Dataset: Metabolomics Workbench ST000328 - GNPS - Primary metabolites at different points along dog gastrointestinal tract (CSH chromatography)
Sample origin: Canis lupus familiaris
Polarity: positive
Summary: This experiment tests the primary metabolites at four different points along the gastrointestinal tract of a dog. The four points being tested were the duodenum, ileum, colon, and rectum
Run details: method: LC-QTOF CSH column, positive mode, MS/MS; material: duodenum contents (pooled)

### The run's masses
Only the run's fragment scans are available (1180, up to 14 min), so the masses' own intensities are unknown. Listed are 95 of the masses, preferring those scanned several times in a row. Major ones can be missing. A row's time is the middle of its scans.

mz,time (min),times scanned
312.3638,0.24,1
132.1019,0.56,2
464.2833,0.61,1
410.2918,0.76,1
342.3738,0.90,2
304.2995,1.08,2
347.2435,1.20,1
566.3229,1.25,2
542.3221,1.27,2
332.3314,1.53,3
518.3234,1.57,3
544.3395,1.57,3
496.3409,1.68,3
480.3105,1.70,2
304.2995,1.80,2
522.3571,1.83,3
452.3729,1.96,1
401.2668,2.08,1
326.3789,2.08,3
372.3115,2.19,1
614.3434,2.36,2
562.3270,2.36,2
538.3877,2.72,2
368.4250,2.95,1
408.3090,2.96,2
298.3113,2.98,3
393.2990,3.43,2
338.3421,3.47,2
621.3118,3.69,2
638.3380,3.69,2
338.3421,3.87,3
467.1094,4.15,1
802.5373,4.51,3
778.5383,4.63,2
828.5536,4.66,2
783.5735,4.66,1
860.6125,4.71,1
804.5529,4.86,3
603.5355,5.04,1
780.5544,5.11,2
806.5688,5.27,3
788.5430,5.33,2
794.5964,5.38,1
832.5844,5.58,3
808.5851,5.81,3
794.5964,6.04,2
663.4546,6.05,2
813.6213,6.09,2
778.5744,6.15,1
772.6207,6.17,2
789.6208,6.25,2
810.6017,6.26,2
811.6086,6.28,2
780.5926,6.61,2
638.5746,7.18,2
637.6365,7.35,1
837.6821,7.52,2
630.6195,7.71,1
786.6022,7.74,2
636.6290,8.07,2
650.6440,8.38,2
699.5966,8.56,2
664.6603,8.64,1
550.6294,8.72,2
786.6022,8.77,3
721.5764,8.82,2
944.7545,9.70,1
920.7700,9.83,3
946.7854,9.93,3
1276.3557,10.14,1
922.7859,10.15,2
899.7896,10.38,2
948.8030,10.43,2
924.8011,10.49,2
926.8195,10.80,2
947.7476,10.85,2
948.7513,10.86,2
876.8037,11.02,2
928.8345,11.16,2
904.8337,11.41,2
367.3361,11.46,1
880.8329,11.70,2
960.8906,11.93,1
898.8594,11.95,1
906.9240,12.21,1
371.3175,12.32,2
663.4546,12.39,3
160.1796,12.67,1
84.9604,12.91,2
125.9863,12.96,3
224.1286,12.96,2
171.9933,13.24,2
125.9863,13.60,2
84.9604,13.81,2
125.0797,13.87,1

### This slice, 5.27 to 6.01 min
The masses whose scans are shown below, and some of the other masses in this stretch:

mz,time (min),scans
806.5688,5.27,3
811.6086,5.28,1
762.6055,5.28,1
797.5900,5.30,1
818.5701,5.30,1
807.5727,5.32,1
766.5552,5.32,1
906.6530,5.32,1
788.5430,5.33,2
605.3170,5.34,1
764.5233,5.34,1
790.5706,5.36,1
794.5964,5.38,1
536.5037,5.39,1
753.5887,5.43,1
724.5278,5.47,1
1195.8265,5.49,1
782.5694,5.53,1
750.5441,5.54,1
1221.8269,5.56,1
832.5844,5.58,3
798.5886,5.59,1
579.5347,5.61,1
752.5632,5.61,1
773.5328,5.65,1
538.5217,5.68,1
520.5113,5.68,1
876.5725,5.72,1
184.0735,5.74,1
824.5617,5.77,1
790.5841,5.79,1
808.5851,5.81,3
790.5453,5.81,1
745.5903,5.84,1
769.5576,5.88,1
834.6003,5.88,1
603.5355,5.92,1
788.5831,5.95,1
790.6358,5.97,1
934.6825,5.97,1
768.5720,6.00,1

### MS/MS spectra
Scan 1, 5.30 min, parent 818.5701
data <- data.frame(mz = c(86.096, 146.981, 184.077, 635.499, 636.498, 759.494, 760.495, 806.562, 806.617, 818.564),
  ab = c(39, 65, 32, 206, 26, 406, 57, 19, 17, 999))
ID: Mass differences fit C3H9N to 759.494. Low-mass fragments fit 86.096 C5H12N+. Formula: undetermined. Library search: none. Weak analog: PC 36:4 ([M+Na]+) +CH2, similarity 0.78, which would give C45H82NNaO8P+.

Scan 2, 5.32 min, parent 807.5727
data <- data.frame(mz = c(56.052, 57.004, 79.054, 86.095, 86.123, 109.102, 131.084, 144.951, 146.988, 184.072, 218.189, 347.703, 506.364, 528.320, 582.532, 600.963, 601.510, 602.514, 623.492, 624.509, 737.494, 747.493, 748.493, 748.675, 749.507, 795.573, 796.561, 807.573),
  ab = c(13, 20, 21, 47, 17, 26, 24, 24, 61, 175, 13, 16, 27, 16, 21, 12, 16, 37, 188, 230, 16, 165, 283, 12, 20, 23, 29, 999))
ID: A weak lead: PC 38:6, C46H80NO8P, [M+H]+. The selected precursor is its M+1 isotope peak. Confidence 0.64.

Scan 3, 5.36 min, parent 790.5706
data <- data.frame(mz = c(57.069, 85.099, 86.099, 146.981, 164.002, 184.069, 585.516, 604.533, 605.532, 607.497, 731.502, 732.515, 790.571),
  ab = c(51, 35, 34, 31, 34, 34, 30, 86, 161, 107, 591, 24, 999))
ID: A weak lead: PC O-36:4, C44H82NO7P, [M+Na]+. Confidence 0.59.
Peak formulas, by exact mass:
  57.069 C4H9+
  146.981 C2H5NaO4P+
  731.502 C41H73NaO7P+ (loss of C3H9N)
  790.571 precursor

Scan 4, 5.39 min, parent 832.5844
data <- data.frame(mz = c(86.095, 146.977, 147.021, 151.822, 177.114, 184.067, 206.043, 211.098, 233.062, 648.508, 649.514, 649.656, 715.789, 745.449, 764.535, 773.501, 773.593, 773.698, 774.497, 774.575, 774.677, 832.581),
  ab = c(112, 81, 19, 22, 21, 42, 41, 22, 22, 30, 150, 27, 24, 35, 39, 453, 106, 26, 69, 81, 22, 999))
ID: Tentative composition C46H84NNaO8P+.

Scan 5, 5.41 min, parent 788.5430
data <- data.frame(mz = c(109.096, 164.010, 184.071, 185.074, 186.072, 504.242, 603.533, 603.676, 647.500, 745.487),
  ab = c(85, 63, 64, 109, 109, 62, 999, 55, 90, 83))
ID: Lipid: PS 36:2 (C42H78NO10P, [M+H]+). Sum composition; the individual chains are not resolved.
Peak formulas, by exact mass:
  164.010 C4H7NO4P+
  603.533 C39H71O4+ (loss of C3H8NO6P)
  647.500 C36H72O7P+ (loss of C6H7NO3)

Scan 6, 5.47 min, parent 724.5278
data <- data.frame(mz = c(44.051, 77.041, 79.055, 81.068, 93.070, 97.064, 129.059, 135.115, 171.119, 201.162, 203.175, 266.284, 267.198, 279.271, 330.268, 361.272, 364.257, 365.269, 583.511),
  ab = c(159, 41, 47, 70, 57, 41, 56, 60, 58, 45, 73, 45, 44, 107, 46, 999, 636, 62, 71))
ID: Composition C41H75NO7P+; not identified further. This scan alone may not settle the call. Confidence 0.97.
Peak formulas, by exact mass:
  79.055 C6H7+
  93.070 C7H9+
  97.064 C6H9O+
  266.284 C18H36N+
  361.272 C23H37O3+
  365.269 C22H37O4+
  583.511 C39H67O3+ (loss of C2H8NO4P)

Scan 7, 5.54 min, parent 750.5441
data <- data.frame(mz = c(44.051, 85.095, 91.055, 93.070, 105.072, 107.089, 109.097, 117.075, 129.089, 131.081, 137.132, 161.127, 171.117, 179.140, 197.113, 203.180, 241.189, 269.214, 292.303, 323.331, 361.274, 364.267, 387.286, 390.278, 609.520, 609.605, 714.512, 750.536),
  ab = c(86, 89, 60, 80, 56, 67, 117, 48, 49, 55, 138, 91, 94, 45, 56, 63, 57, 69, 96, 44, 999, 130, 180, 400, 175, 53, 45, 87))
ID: Ion C43H77NO7P+, likely [M+H]+ of C43H76NO7P; structure open. Confidence 0.88.
Peak formulas, by exact mass:
  93.070 C7H9+
  171.117 C13H15+
  203.180 C15H23+
  323.331 C22H43O+
  361.274 C23H37O3+
  750.536 precursor

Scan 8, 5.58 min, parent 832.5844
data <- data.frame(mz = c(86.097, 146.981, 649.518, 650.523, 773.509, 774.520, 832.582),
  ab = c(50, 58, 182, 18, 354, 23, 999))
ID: Ion C46H84NNaO8P+, likely [M+Na]+ of C46H84NO8P; structure open. This scan alone may not settle the call. Confidence 0.71.
Peak formulas, by exact mass:
  86.097 C5H12N+
  146.981 C2H5NaO4P+
  773.509 C43H75NaO8P+ (loss of C3H9N)
  832.582 precursor

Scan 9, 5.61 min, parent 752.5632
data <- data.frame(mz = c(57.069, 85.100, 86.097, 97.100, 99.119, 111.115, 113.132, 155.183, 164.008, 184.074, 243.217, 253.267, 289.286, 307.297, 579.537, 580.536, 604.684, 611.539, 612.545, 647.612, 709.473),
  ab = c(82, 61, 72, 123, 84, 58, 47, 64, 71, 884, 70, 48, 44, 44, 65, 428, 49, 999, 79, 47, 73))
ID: Tentative composition C43H79NO7P+. Confidence 0.86.
Peak formulas, by exact mass:
  57.069 C4H9+
  86.097 C5H12N+
  113.132 C8H17+
  184.074 C5H15NO4P+
  579.537 C37H71O4+ (loss of C6H8NO3P)
  611.539 C41H71O3+ (loss of C2H8NO4P)
  612.545 C37H75NO3P+ (loss of C6H4O4)

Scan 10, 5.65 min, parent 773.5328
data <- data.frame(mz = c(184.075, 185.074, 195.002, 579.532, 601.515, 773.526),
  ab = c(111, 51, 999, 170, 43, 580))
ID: Ion C40H79NaO10P+, likely [M+Na]+ of C40H79O10P; structure open. This scan alone may not settle the call. Confidence 0.84.
Peak formulas, by exact mass:
  195.002 C3H9NaO6P+
  601.515 C37H70NaO4+ (loss of C3H9O6P)
  773.526 precursor

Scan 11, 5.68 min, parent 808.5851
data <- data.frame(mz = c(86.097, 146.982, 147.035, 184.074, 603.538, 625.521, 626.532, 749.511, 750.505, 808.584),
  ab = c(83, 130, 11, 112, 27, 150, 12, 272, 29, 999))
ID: Tentative composition C44H84NNaO8P+. Confidence 0.77.
Peak formulas, by exact mass:
  86.097 C5H12N+
  146.982 C2H5NaO4P+
  625.521 C41H69O4+
  749.511 C41H75NaO8P+ (loss of C3H9N)
  750.505 C40H74NNaO8P+ (loss of C4H10)
  808.584 precursor

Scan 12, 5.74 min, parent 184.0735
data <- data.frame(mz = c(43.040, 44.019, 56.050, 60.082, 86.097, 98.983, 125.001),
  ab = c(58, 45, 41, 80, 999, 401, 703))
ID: Best structure, with high confidence: Phosphocholine, C[N+](C)(C)CCOP(=O)([O-])O (C5H15NO4P, [M]+). Confidence 0.95.
Peak formulas, by exact mass:
  56.050 C3H6N+
  60.082 C3H10N+ protonated trimethylamine
  86.097 C5H12N+ (loss of H3PO4)
  98.983 H4O4P+ (loss of C5H11N)
  125.001 C2H6O4P+ (loss of C3H9N)
Ranked candidates for C5H14NO4P [M]+:
  Phosphocholine, C[N+](C)(C)CCOP(=O)([O-])O (0.95)
  not listed (0.05)

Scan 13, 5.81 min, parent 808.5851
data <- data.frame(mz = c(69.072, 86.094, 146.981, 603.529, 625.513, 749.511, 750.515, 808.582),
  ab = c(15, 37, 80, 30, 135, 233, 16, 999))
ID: Composition C44H84NNaO8P+; not identified further. Confidence 0.95.
Peak formulas, by exact mass:
  146.981 C2H5NaO4P+
  749.511 C41H75NaO8P+ (loss of C3H9N)
  808.582 precursor

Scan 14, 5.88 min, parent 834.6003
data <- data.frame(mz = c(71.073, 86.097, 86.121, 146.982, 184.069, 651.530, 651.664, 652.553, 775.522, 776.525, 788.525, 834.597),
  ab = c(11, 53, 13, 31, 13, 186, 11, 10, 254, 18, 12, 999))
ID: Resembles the [M+Na]+ spectrum of PC 36:2 (m/z 808.5827); the precursor differs by +C2H2. That gives C46H86NO8P ([M+Na]+). The link is tentative.
Peak formulas, by exact mass:
  86.097 C5H12N+
  146.982 C2H5NaO4P+

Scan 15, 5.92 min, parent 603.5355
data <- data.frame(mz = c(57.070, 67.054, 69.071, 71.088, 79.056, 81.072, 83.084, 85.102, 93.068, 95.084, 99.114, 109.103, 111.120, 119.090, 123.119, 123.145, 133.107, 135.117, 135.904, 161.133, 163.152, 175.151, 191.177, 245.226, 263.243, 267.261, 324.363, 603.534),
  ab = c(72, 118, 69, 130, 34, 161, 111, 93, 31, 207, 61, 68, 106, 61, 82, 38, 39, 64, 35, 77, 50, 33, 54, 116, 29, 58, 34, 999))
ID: Tentative composition C39H71O4+.

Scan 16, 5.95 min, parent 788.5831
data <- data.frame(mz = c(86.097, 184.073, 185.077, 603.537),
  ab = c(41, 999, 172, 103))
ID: Tentative composition C43H83NO9P+.
Peak formulas, by exact mass:
  86.097 C5H12N+
  184.073 C5H15NO4P+
  603.537 C39H71O4+ (loss of C4H12NO5P)

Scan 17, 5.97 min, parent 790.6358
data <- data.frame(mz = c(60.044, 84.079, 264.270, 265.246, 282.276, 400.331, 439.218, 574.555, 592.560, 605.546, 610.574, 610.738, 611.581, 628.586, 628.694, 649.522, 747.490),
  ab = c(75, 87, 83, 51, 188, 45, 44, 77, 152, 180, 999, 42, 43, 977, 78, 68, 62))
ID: Tentative composition C44H89NO8P+. Confidence 0.66.
Peak formulas, by exact mass:
  60.044 C2H6NO+
  264.270 C18H34N+
  574.555 C38H72NO2+
  610.574 C38H76NO4+ (loss of C6H13O4P)
  628.586 C38H78NO5+ (loss of C6H11O3P)

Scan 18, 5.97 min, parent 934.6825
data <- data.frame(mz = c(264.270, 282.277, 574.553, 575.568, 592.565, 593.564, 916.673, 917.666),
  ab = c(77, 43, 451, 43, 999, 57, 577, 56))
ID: Likely the lipid Hex2Cer 38:1;O3 (C50H95NO14, [M+H]+). Confidence 0.76.
Peak formulas, by exact mass:
  264.270 C18H34N+
  574.553 C38H72NO2+
  592.565 C38H74NO3+
  916.673 C50H94NO13+ (loss of H2O)

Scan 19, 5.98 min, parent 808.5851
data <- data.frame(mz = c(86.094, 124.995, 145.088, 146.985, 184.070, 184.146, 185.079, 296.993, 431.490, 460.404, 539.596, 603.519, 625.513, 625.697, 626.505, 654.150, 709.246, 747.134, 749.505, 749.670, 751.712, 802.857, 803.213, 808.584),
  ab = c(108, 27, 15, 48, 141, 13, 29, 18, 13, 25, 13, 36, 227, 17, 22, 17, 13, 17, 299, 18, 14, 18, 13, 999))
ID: A weak lead: PC 36:2, C44H84NO8P, [M+Na]+. Confidence 0.66.
Peak formulas, by exact mass:
  146.985 C4H4O4P+
  185.079 C7H14NaO4+
  749.505 C41H75NaO8P+ (loss of C3H9N)
  808.584 precursor

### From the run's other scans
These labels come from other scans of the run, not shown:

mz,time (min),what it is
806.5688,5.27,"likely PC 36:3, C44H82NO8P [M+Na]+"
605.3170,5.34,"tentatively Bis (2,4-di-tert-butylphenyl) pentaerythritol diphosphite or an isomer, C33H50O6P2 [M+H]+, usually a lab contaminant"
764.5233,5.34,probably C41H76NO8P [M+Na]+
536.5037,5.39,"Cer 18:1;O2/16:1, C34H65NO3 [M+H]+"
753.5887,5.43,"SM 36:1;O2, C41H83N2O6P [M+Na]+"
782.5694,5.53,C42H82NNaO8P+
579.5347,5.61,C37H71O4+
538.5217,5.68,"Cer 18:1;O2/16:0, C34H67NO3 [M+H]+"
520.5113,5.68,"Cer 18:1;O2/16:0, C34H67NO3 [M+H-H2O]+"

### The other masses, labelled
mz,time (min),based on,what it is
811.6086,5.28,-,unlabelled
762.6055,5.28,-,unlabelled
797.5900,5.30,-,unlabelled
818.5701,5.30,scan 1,unlabelled
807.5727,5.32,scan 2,perhaps an isotope peak of C46H81NO8P+
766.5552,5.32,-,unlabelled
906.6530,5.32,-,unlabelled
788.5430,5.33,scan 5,"PS 36:2, C42H78NO10P [M+H]+"
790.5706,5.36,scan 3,"tentatively PC O-36:4, C44H82NO7P [M+Na]+"
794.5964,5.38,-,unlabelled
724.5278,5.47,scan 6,probably C41H75NO7P+
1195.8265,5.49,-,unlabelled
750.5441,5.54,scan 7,probably C43H76NO7P [M+H]+
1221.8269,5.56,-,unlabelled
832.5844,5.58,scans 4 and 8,probably C46H84NO8P [M+Na]+
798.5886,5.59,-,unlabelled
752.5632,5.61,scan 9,tentatively C43H79NO7P+
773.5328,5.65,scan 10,probably C40H79O10P [M+Na]+
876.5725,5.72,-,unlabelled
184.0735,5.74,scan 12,"Phosphocholine, C5H15NO4P [M]+"
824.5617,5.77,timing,probably [M+K]+ of the molecule that gives 808.5851 (tentatively PC 36:2)
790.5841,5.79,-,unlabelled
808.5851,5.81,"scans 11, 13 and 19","tentatively PC 36:2, C44H84NO8P [M+Na]+"
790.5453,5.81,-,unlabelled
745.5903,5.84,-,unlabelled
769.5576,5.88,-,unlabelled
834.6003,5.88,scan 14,probably C46H86NO8P [M+Na]+
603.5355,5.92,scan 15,tentatively C39H71O4+
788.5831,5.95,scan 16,tentatively C43H83NO9P+
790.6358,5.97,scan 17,tentatively C44H89NO8P+
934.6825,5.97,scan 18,"likely Hex2Cer 38:1;O3, C50H95NO14 [M+H]+"
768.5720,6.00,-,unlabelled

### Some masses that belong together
- At 5.81 min, 2 masses probably come from one molecule, tentatively PC 36:2 (C44H84NO8P): 808.5851 [M+Na]+ and 824.5617 [M+K]+.